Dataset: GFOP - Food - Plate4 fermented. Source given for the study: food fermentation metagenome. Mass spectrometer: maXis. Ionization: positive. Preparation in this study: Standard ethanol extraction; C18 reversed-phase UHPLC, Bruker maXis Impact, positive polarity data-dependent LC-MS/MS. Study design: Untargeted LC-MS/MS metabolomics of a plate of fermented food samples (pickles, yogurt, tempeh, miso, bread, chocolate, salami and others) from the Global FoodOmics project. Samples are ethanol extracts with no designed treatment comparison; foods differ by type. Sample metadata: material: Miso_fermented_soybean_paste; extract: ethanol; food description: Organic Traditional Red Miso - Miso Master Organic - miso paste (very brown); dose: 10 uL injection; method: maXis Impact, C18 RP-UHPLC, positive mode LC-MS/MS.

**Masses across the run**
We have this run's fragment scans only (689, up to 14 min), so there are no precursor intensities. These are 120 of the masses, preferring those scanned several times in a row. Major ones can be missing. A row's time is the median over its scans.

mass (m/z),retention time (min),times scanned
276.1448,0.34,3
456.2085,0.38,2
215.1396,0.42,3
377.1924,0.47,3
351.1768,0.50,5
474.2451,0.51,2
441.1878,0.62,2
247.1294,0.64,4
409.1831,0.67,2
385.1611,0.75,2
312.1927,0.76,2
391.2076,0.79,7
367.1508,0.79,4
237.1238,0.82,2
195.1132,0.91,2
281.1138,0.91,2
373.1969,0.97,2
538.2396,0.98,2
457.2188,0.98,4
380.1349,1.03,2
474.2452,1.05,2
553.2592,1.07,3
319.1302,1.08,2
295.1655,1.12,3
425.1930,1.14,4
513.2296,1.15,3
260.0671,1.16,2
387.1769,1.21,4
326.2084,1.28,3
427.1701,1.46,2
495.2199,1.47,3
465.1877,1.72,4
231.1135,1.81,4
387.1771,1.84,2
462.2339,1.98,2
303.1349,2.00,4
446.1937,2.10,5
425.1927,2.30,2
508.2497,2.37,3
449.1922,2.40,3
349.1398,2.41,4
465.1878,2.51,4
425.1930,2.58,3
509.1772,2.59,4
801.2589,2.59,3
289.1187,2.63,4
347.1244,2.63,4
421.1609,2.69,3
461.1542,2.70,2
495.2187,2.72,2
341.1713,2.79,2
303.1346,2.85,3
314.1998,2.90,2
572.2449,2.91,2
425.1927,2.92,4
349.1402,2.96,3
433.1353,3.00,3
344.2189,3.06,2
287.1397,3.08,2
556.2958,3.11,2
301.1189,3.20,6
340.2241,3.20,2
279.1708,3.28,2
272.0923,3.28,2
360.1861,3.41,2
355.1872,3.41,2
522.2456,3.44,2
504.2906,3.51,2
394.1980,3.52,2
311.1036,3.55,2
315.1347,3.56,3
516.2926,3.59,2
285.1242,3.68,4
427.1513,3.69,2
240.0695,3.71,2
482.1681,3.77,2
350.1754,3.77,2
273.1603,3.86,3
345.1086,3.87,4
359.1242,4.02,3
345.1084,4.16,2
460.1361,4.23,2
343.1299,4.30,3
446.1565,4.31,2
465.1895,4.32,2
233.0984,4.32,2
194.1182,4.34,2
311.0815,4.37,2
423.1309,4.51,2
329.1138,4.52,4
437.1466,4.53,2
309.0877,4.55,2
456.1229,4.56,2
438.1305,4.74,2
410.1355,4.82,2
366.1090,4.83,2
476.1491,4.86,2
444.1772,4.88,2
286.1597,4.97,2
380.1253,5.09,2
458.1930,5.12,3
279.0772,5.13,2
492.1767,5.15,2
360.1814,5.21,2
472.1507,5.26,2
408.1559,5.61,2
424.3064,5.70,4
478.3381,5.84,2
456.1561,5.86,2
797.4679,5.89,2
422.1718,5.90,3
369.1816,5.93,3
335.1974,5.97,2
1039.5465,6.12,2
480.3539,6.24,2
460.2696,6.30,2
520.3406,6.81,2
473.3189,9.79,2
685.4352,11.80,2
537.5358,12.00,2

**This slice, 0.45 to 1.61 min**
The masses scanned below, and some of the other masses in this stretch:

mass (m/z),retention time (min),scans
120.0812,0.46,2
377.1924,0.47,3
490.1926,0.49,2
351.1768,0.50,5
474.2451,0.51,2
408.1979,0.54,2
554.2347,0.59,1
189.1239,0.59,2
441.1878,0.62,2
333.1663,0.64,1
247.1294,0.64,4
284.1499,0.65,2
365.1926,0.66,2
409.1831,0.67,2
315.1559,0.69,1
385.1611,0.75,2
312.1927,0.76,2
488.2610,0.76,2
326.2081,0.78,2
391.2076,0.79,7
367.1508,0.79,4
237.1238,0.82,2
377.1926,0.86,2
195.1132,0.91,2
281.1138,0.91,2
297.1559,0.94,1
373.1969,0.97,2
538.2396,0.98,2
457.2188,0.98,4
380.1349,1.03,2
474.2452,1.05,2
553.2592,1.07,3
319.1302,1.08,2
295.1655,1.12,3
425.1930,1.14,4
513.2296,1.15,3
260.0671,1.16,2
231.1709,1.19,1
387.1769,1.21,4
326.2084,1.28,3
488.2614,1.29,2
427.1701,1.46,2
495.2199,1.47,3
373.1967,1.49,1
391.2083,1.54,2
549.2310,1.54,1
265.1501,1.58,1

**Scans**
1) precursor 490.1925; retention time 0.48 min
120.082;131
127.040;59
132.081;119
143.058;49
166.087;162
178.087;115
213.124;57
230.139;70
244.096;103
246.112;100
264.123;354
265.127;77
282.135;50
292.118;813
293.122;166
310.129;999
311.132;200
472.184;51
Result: Ion C21H32NO12+, likely [M+H]+ of C21H31NO12; structure open. (p = 0.99). Likely class: Carboxylic acids and derivatives.
Peaks: 472.184 = C21H30NO11+ (H2O lost) | 310.129 = C15H20NO6+ | 292.118 = C15H18NO5+ | 282.135 = C14H20NO5+ | 264.123 = C14H18NO4+ | 230.139 = C11H20NO4+ | 178.087 = C10H12NO2+ | 166.087 = C9H12NO2+ | 132.081 = C9H10N+ | 127.040 = C6H7O3+ | 120.082 = C8H10N+
Possible structures for C21H31NO12 [M+H]+ (probability): O=C(O)C(Cc1ccccc1)NCC1(O)OCC(O)C(OC2OC(CO)C(O)C(O)C2O)C1O, p=0.24 | O=C(O)C(Cc1ccccc1)NCC1(O)OC(CO)C(OC2OC(CO)C(O)C(O)C2O)C1O (in silico), p=0.06 | other, p=0.70

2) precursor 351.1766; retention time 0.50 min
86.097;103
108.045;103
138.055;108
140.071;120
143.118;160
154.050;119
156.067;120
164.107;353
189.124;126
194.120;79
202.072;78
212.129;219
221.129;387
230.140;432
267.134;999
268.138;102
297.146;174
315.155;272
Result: Ion C14H27N2O8+, likely [M+H]+ of C14H26N2O8; structure open. (p = 0.95). Likely class: Carboxylic acids and derivatives.
Peaks: 297.146 = C14H21N2O5+ (3 H2O lost) | 267.134 = C13H19N2O4+ | 230.140 = C11H20NO4+ | 221.129 = C12H17N2O2+ | 212.129 = C11H18NO3+ | 202.072 = C8H12NO5+ | 189.124 = C8H17N2O3+ | 164.107 = C10H14NO+ | 154.050 = C7H8NO3+ | 143.118 = C7H15N2O+ | 140.071 = C7H10NO2+ | 138.055 = C7H8NO2+ | 108.045 = C6H6NO+ | 86.097 = C5H12N+
Possible structures for C14H26N2O8 [M+H]+ (probability): CC(C)CC(NCC(=O)C(O)C(O)C(O)CO)C(=O)NCC(=O)O (in silico), p=0.10 | CCC(C)C(NCC(=O)C(O)C(O)C(O)CO)C(=O)NCC(=O)O (in silico), p=0.04 | other, p=0.86

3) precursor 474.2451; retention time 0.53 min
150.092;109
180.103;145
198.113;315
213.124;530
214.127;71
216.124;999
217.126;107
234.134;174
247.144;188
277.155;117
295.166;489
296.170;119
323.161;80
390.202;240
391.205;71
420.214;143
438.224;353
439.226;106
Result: Ion C21H36N3O9+, likely [M+H]+ of C21H35N3O9; structure open. (p = 0.95).
Peaks: 438.224 = C21H32N3O7+ (2 H2O lost) | 420.214 = C21H30N3O6+ (3 H2O lost) | 390.202 = C17H30N2O8+• | 323.161 = C16H23N2O5+ | 295.166 = C15H23N2O4+ | 277.155 = C15H21N2O3+ | 247.144 = C14H19N2O2+ | 234.134 = C10H20NO5+ | 216.124 = C10H18NO4+ | 213.124 = C10H17N2O3+ | 198.113 = C10H16NO3+ | 180.103 = C10H14NO2+ | 150.092 = C9H12NO+
Possible structures for C21H35N3O9 [M+H]+ (probability): CC(C)C(NCC(=O)C(O)C(O)C(O)CO)C(=O)N1CCCC1C(=O)N1CCCC1C(=O)O (in silico), p=0.21 | other, p=0.79

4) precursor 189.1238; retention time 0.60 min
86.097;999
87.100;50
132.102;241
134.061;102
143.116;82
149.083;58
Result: Ion C8H17N2O3+, likely [M+H]+ of C8H16N2O3; structure open. (p = 0.96). Likely class: Carboxylic acids and derivatives.
Peaks: 132.102 = C6H14NO2+ (C2H3NO lost) | 86.097 = C5H12N+
Possible structures for C8H16N2O3 [M+H]+ (probability): Gly-Ile, CCC(C)C(NC(=O)CN)C(=O)O, p=0.15 | Gly-Leu, CC(C)CC(NC(=O)CN)C(=O)O, p=0.12 | other, p=0.73

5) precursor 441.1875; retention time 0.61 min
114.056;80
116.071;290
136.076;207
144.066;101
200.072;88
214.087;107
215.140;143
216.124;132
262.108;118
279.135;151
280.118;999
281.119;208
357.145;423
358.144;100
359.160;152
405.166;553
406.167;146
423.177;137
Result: Ion C20H29N2O9+, likely [M+H]+ of C20H28N2O9; structure open. (p = 0.95). Likely class: Carboxylic acids and derivatives.
Peaks: 423.177 = C20H27N2O8+ (H2O lost) | 405.166 = C20H25N2O7+ (2 H2O lost) | 359.160 = C19H23N2O5+ | 357.145 = C19H21N2O5+ | 280.118 = C14H18NO5+ | 279.135 = C14H19N2O4+ | 262.108 = C14H16NO4+ | 216.124 = C10H18NO4+ | 215.140 = C10H19N2O3+ | 214.087 = C13H12NO2+ | 200.072 = C12H10NO2+ | 144.066 = C6H10NO3+ | 136.076 = C8H10NO+ | 116.071 = C5H10NO2+ | 114.056 = C5H8NO2+
Possible structures for C20H28N2O9 [M+H]+ (probability): O=C(CNC(Cc1ccc(O)cc1)C(=O)N1CCCC1C(=O)O)C(O)C(O)C(O)CO (in silico), p=0.07 | O=C(O)C1CCCN1C(=O)C(Cc1ccc(O)cc1)NCC1(O)OC(CO)C(O)C1O (in silico), p=0.06 | other, p=0.87

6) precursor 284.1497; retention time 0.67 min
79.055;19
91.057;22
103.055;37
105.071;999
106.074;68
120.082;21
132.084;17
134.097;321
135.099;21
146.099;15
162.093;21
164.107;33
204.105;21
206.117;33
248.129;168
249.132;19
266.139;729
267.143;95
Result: Ion C14H22NO5+, likely [M+H]+ of C14H21NO5; structure open. (p = 0.98).
Peaks: 266.139 = C14H20NO4+ (H2O lost) | 248.129 = C14H18NO3+ (2 H2O lost) | 134.097 = C9H12N+ | 105.071 = C8H9+
Possible structures for C14H21NO5 [M+H]+ (probability): 3,4,5,6-tetrahydroxy-2-(2-phenylethylamino)hexanal, O=CC(NCCc1ccccc1)C(O)C(O)C(O)CO, p=0.14 | OCC1OC(O)(CNCCc2ccccc2)C(O)C1O (in silico), p=0.05 | OC1COC(O)(CNCCc2ccccc2)C(O)C1O (in silico), p=0.05 | OCC1(O)OC(CNCCc2ccccc2)C(O)C1O, p=0.03 | other, p=0.73

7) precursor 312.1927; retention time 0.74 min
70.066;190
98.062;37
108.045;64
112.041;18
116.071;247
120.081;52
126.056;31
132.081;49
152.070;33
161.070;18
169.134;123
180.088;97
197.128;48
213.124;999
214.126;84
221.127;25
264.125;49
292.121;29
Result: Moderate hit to Val-pro-pro, CC(C)C(N)C(=O)N1CCCC1C(=O)N1CCCC1C(=O)O; C15H25N3O4 as [M+H]+. The formula is firmer than the structure. Class: Organic Polymers / Polypeptides.
Peaks: 213.124 = C10H17N2O3+ (C5H9NO lost) | 197.128 = C10H17N2O2+ | 169.134 = C9H17N2O+ | 116.071 = C5H10NO2+ | 70.066 = C4H8N+

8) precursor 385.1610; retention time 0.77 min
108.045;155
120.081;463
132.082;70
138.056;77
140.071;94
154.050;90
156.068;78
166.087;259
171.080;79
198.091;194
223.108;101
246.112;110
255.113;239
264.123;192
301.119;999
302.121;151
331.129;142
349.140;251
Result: Ion C17H25N2O8+, likely [M+H]+ of C17H24N2O8; structure open. (p = 0.97). Likely class: Carboxylic acids and derivatives.
Peaks: 349.140 = C17H21N2O6+ (2 H2O lost) | 331.129 = C17H19N2O5+ (3 H2O lost) | 301.119 = C16H17N2O4+ | 264.123 = C14H18NO4+ | 255.113 = C15H15N2O2+ | 223.108 = C11H15N2O3+ | 198.091 = C13H12NO+ | 171.080 = C12H11O+ | 166.087 = C9H12NO2+ | 154.050 = C7H8NO3+ | 140.071 = C7H10NO2+ | 138.056 = C7H8NO2+ | 120.081 = C8H10N+ | 108.045 = C6H6NO+
Possible structures for C17H24N2O8 [M+H]+ (probability): O=C(CNCC(=O)C(O)C(O)C(O)CO)NC(Cc1ccccc1)C(=O)O (in silico), p=0.12 | O=C(CNC1C(O)OC(CO)C(O)C1O)NC(Cc1ccccc1)C(=O)O (in silico), p=0.05 | other, p=0.83

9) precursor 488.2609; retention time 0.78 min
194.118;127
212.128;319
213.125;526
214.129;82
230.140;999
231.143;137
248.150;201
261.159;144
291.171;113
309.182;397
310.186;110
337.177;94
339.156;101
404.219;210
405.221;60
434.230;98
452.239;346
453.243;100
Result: Ion C22H38N3O9+, likely [M+H]+ of C22H37N3O9; structure open. (p = 0.94).
Peaks: 452.239 = C22H34N3O7+ (2 H2O lost) | 434.230 = C22H32N3O6+ (3 H2O lost) | 404.219 = C21H30N3O5+ | 339.156 = C16H23N2O6+ | 337.177 = C17H25N2O5+ | 309.182 = C16H25N2O4+ | 291.171 = C16H23N2O3+ | 248.150 = C11H22NO5+ | 230.140 = C11H20NO4+ | 213.125 = C10H17N2O3+ | 212.128 = C11H18NO3+ | 194.118 = C11H16NO2+
Possible structures for C22H37N3O9 [M+H]+ (probability): CC(C)CC(NCC(=O)C(O)C(O)C(O)CO)C(=O)N1CCCC1C(=O)N1CCCC1C(=O)O (in silico), p=0.10 | CCC(C)C(NCC(=O)C(O)C(O)C(O)CO)C(=O)N1CCCC1C(=O)N1CCCC1C(=O)O (in silico), p=0.06 | other, p=0.84

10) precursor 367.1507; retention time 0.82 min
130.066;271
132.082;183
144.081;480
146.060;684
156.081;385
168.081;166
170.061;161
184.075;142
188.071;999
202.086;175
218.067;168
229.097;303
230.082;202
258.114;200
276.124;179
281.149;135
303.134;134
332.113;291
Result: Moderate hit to 1-beta-D-Glucopyranosyl-L-tryptophan, NC(Cc1cn(C2OC(CO)C(O)C(O)C2O)c2ccccc12)C(=O)O; C17H22N2O7 as [M+H]+. The formula is firmer than the structure. (Nucleosides, nucleotides, and analogues / Nucleoside and nucleotide analogues).
Peaks: 332.113 = C17H18NO6+ (H2O + NH3 lost) | 303.134 = C16H19N2O4+ (CH2O2 + H2O lost) | 276.124 = C15H18NO4+ (C2H5NO3 lost) | 258.114 = C15H16NO3+ | 230.082 = C13H12NO3+ | 229.097 = C13H13N2O2+ | 218.067 = C8H12NO6+ | 202.086 = C12H12NO2+ | 188.071 = C11H10NO2+ | 184.075 = C12H10NO+ | 170.061 = C11H8NO+ | 168.081 = C12H10N+ | 156.081 = C11H10N+ | 146.060 = C9H8NO+ | 144.081 = C10H10N+ | 132.082 = C9H10N+ | 130.066 = C9H8N+

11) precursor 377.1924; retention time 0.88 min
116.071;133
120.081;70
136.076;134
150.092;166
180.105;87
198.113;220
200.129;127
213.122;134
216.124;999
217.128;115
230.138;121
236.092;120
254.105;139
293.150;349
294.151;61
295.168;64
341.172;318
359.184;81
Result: Ion C16H29N2O8+, likely [M+H]+ of C16H28N2O8; structure open. (p = 0.94). Likely class: Carboxylic acids and derivatives.
Peaks: 341.172 = C16H25N2O6+ (2 H2O lost) | 293.150 = C15H21N2O4+ | 216.124 = C10H18NO4+ | 200.129 = C10H18NO3+ | 198.113 = C10H16NO3+ | 150.092 = C9H12NO+ | 136.076 = C8H10NO+ | 120.081 = C8H10N+ | 116.071 = C5H10NO2+
Possible structures for C16H28N2O8 [M+H]+ (probability): CC(C)C(NCC(=O)C(O)C(O)C(O)CO)C(=O)N1CCCC1C(=O)O (in silico), p=0.14 | other, p=0.86

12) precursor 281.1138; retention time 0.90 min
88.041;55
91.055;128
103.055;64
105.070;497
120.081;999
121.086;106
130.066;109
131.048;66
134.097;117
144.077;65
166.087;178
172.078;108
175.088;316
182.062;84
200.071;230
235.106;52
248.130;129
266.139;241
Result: [M+H]+ of C13H16N2O5: Asp-Phe, NC(CC(=O)O)C(=O)NC(Cc1ccccc1)C(=O)O, or an isomer much like it. (p = 0.95). Likely class: Carboxylic acids and derivatives.
Peaks: 200.071 = C12H10NO2+ | 175.088 = C10H11N2O+ | 166.087 = C9H12NO2+ | 134.097 = C9H12N+ | 130.066 = C9H8N+ | 120.081 = C8H10N+ | 105.070 = C8H9+ | 103.055 = C8H7+ | 91.055 = C7H7+ | 88.041 = C3H6NO2+

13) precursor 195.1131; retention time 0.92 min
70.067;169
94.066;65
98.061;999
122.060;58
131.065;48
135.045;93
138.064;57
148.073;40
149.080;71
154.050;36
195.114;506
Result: Ion formula C10H15N2O2+; adduct and structure open. (p = 1.00).
Peaks: 195.114 = C10H15N2O2+ precursor | 135.045 = C8H7O2+ (C2H8N2 lost) | 122.060 = C7H8NO+ (C3H7NO lost) | 98.061 = C5H8NO+ (C5H7NO lost) | 94.066 = C6H8N+

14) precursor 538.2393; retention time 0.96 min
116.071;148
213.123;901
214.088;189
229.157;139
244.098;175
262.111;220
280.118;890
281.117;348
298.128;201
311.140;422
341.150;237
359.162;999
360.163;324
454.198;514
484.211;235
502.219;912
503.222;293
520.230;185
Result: Ion C25H36N3O10+, likely [M+H]+ of C25H35N3O10; structure open. (p = 0.92).
Peaks: 520.230 = C25H34N3O9+ (H2O lost) | 502.219 = C25H32N3O8+ (2 H2O lost) | 484.211 = C25H30N3O7+ (3 H2O lost) | 454.198 = C24H28N3O6+ | 359.162 = C19H23N2O5+ | 341.150 = C19H21N2O4+ | 311.140 = C18H19N2O3+ | 281.117 = C18H17O3+ | 280.118 = C14H18NO5+ | 262.111 = C17H14N2O+• | 244.098 = C14H14NO3+ | 213.123 = C10H17N2O3+ | 116.071 = C5H10NO2+
Possible structures for C25H35N3O10 [M+H]+ (probability): O=C(CNC(Cc1ccc(O)cc1)C(=O)N1CCCC1C(=O)N1CCCC1C(=O)O)C(O)C(O)C(O)CO (in silico), p=0.21 | other, p=0.79

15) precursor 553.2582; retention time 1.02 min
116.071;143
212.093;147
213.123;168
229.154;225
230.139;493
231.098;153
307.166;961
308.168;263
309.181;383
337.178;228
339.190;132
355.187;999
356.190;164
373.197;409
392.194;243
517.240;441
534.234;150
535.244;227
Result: Fragments with one fitting formula: 116.071 C5H10NO2+.

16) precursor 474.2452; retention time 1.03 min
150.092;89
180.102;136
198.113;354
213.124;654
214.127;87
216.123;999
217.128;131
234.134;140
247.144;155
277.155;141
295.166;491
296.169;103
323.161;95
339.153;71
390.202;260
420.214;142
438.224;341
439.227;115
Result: Ion C21H36N3O9+, likely [M+H]+ of C21H35N3O9; structure open. (p = 0.95).
Peaks: 438.224 = C21H32N3O7+ (2 H2O lost) | 420.214 = C21H30N3O6+ (3 H2O lost) | 390.202 = C17H30N2O8+• | 323.161 = C16H23N2O5+ | 295.166 = C15H23N2O4+ | 277.155 = C15H21N2O3+ | 234.134 = C10H20NO5+ | 216.123 = C10H18NO4+ | 213.124 = C10H17N2O3+ | 198.113 = C10H16NO3+ | 180.102 = C10H14NO2+ | 150.092 = C9H12NO+
Possible structures for C21H35N3O9 [M+H]+ (probability): CC(C)C(NCC(=O)C(O)C(O)C(O)CO)C(=O)N1CCCC1C(=O)N1CCCC1C(=O)O (in silico), p=0.21 | other, p=0.79

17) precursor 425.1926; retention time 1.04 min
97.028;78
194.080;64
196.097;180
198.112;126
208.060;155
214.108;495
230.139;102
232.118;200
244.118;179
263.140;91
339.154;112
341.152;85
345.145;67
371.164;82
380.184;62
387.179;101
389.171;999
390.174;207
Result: Ion C20H29N2O8+, likely [M+H]+ of C20H28N2O8; structure open. (p = 0.92). Likely class: Carboxylic acids and derivatives.
Peaks: 389.171 = C20H25N2O6+ (2 H2O lost) | 387.179 = C17H27N2O8+ (C3H2 lost) | 345.145 = C18H21N2O5+ | 341.152 = C19H21N2O4+ | 263.140 = C14H19N2O3+ | 244.118 = C11H18NO5+ | 230.139 = C11H20NO4+ | 214.108 = C10H16NO4+ | 208.060 = C10H10NO4+ | 196.097 = C10H14NO3+ | 97.028 = C5H5O2+
Possible structures for C20H28N2O8 [M+H]+ (probability): O=C(O)C(Cc1ccccc1)NC(=O)C1CCCN1CC(=O)C(O)C(O)C(O)CO (in silico), p=0.18 | O=C(O)C(Cc1ccccc1)NC(=O)C1CCCN1CC1(O)OC(CO)C(O)C1O (in silico), p=0.06 | other, p=0.76

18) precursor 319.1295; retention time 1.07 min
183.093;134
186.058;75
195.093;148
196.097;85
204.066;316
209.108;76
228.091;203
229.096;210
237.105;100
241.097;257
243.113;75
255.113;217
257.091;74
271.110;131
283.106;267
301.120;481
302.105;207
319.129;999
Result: Tentative composition C16H19N2O5+. (p = 0.84).
Peaks: 319.129 = C16H19N2O5+ precursor | 301.120 = C16H17N2O4+ (H2O lost) | 255.113 = C15H15N2O2+ (CH2O2 + H2O lost) | 243.113 = C14H15N2O2+ (C2H4O3 lost) | 228.091 = C13H12N2O2+• | 209.108 = C14H13N2+ | 204.066 = C11H10NO3+ | 196.097 = C10H14NO3+ | 195.093 = C13H11N2+ | 183.093 = C12H11N2+

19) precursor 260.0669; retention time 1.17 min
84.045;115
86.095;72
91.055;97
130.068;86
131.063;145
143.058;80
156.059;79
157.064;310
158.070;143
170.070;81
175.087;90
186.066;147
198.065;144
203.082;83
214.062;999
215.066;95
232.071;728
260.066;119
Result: Mass differences fit CO to 232.071, CH2O2 to 214.062, C2H2O3 to 186.066. Fragments with one fitting formula: 91.055 C7H7+, 84.045 C4H6NO+.

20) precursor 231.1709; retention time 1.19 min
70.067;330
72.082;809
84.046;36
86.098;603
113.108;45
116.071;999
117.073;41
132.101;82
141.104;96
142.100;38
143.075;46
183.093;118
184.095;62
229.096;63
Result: Tentative composition C11H23N2O3+. The call may need more than this one scan.

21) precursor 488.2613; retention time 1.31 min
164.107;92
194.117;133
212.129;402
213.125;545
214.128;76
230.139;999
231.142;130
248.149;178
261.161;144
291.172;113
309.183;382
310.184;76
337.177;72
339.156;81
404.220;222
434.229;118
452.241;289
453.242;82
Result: Ion C22H38N3O9+, likely [M+H]+ of C22H37N3O9; structure open. (p = 0.83).
Peaks: 452.241 = C22H34N3O7+ (2 H2O lost) | 434.229 = C22H32N3O6+ (3 H2O lost) | 404.220 = C21H30N3O5+ | 339.156 = C16H23N2O6+ | 337.177 = C17H25N2O5+ | 309.183 = C16H25N2O4+ | 291.172 = C16H23N2O3+ | 261.161 = C15H21N2O2+ | 248.149 = C11H22NO5+ | 230.139 = C11H20NO4+ | 213.125 = C10H17N2O3+ | 212.129 = C11H18NO3+ | 194.117 = C11H16NO2+ | 164.107 = C10H14NO+
Possible structures for C22H37N3O9 [M+H]+ (probability): CC(C)CC(NCC(=O)C(O)C(O)C(O)CO)C(=O)N1CCCC1C(=O)N1CCCC1C(=O)O (in silico), p=0.09 | CCC(C)C(NCC(=O)C(O)C(O)C(O)CO)C(=O)N1CCCC1C(=O)N1CCCC1C(=O)O (in silico), p=0.05 | other, p=0.86

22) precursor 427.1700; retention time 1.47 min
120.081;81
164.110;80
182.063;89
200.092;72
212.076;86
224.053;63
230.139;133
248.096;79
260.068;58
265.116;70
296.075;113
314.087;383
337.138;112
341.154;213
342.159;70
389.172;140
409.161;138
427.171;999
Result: Mass differences fit H2O to 409.161. Fragments with one fitting formula: 120.081 C8H10N+. Possible markers: 120.081 (phenylalanine immonium).

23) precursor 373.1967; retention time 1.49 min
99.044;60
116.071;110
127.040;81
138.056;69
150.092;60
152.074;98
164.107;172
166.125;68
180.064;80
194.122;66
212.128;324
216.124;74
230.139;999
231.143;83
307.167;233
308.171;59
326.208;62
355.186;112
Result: Tentative composition C17H29N2O7+. Another ion of the same compound would help confirm this. (p = 0.65).
Peaks: 307.167 = C16H23N2O4+ | 230.139 = C11H20NO4+ | 216.124 = C10H18NO4+ | 164.107 = C10H14NO+ | 150.092 = C9H12NO+ | 138.056 = C7H8NO2+ | 127.040 = C6H7O3+ | 116.071 = C5H10NO2+ | 99.044 = C5H7O2+

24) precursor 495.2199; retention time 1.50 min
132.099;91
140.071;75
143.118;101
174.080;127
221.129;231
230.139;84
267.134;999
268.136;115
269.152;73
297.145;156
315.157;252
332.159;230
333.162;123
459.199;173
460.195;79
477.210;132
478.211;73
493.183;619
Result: Ion C20H35N2O12+, likely [M+H]+ of C20H34N2O12; structure open. (p = 0.76).
Peaks: 477.210 = C20H33N2O11+ (H2O lost) | 459.199 = C20H31N2O10+ (2 H2O lost) | 332.159 = C14H24N2O7+• | 315.157 = C14H23N2O6+ | 297.145 = C14H21N2O5+ | 267.134 = C13H19N2O4+ | 230.139 = C11H20NO4+ | 221.129 = C12H17N2O2+ | 174.080 = C10H10N2O+• | 143.118 = C7H15N2O+ | 140.071 = C7H10NO2+

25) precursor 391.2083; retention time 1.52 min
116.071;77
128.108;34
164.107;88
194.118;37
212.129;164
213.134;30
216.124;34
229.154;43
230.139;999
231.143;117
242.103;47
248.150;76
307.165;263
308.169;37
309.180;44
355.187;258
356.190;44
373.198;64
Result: Ion C17H31N2O8+, likely [M+H]+ of C17H30N2O8; structure open. (p = 0.94). Likely class: Carboxylic acids and derivatives.
Peaks: 373.198 = C17H29N2O7+ (H2O lost) | 355.187 = C17H27N2O6+ (2 H2O lost) | 307.165 = C16H23N2O4+ | 248.150 = C11H22NO5+ | 242.103 = C11H16NO5+ | 230.139 = C11H20NO4+ | 229.154 = C11H21N2O3+ | 212.129 = C11H18NO3+ | 164.107 = C10H14NO+ | 116.071 = C5H10NO2+
Possible structures for C17H30N2O8 [M+H]+ (probability): CC(C)CC(NCC(=O)C(O)C(O)C(O)CO)C(=O)N1CCCC1C(=O)O (in silico), p=0.17 | CCC(C)C(NCC(=O)C(O)C(O)C(O)CO)C(=O)N1CCCC1C(=O)O (in silico), p=0.03 | other, p=0.80

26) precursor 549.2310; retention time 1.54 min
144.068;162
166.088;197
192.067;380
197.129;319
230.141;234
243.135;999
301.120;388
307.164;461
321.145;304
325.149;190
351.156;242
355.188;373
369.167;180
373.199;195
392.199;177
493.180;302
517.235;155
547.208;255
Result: Mass differences fit C6H8O6 to 373.199, C6H12O6 to 369.167.

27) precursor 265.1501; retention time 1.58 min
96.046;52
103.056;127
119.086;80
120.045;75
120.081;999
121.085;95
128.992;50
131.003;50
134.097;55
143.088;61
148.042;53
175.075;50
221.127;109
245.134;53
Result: Fragments with one fitting formula: 134.097 C9H12N+, 120.081 C8H10N+. Possible markers: 120.081 (phenylalanine immonium).

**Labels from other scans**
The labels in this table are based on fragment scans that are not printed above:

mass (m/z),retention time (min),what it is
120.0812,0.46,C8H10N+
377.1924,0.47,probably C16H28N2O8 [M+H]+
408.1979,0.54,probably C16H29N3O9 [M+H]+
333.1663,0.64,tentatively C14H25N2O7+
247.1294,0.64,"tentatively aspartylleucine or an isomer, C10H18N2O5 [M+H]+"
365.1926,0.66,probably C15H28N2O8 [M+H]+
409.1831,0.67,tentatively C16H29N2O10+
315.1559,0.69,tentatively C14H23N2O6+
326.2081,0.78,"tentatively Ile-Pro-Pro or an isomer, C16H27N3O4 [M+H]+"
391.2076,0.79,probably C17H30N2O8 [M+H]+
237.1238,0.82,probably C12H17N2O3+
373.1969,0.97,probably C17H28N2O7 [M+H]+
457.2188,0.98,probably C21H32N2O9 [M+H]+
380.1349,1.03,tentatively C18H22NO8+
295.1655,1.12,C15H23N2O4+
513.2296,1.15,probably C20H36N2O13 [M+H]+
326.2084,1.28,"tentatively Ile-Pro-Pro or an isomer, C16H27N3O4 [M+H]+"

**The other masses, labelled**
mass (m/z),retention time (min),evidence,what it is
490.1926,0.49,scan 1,probably C21H31NO12 [M+H]+
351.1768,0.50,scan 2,probably C14H26N2O8 [M+H]+
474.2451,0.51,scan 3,probably C21H35N3O9 [M+H]+
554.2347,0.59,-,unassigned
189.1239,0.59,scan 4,probably C8H16N2O3 [M+H]+
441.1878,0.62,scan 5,probably C20H28N2O9 [M+H]+
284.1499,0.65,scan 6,probably C14H21NO5 [M+H]+
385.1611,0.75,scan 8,probably C17H24N2O8 [M+H]+
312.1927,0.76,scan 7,"tentatively Val-pro-pro or an isomer, C15H25N3O4 [M+H]+"
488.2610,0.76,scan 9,probably C22H37N3O9 [M+H]+
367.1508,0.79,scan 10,"tentatively 1-beta-D-Glucopyranosyl-L-tryptophan or an isomer, C17H22N2O7 [M+H]+"
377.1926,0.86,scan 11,probably C16H28N2O8 [M+H]+
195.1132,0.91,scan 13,C10H15N2O2+
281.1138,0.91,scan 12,"Asp-Phe or an isomer, C13H16N2O5 [M+H]+"
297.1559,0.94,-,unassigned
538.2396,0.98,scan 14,probably C25H35N3O10 [M+H]+
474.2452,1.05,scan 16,probably C21H35N3O9 [M+H]+
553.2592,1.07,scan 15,unassigned
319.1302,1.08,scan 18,tentatively C16H19N2O5+
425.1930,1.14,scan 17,probably C20H28N2O8 [M+H]+
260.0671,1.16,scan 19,unassigned
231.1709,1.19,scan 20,tentatively C11H23N2O3+
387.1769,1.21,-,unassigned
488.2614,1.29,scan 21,probably C22H37N3O9 [M+H]+
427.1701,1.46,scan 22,unassigned
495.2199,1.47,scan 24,probably C20H34N2O12 [M+H]+
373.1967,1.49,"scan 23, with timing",probably [M+H-H2O]+ of the molecule that gives 391.2083 (C17H30N2O8)
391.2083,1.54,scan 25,probably C17H30N2O8 [M+H]+
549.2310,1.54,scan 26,unassigned
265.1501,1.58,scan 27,unassigned

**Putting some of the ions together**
- At 1.54 min, 2 masses probably come from one molecule, C17H30N2O8: 391.2083 [M+H]+ and 373.1967 [M+H-H2O]+.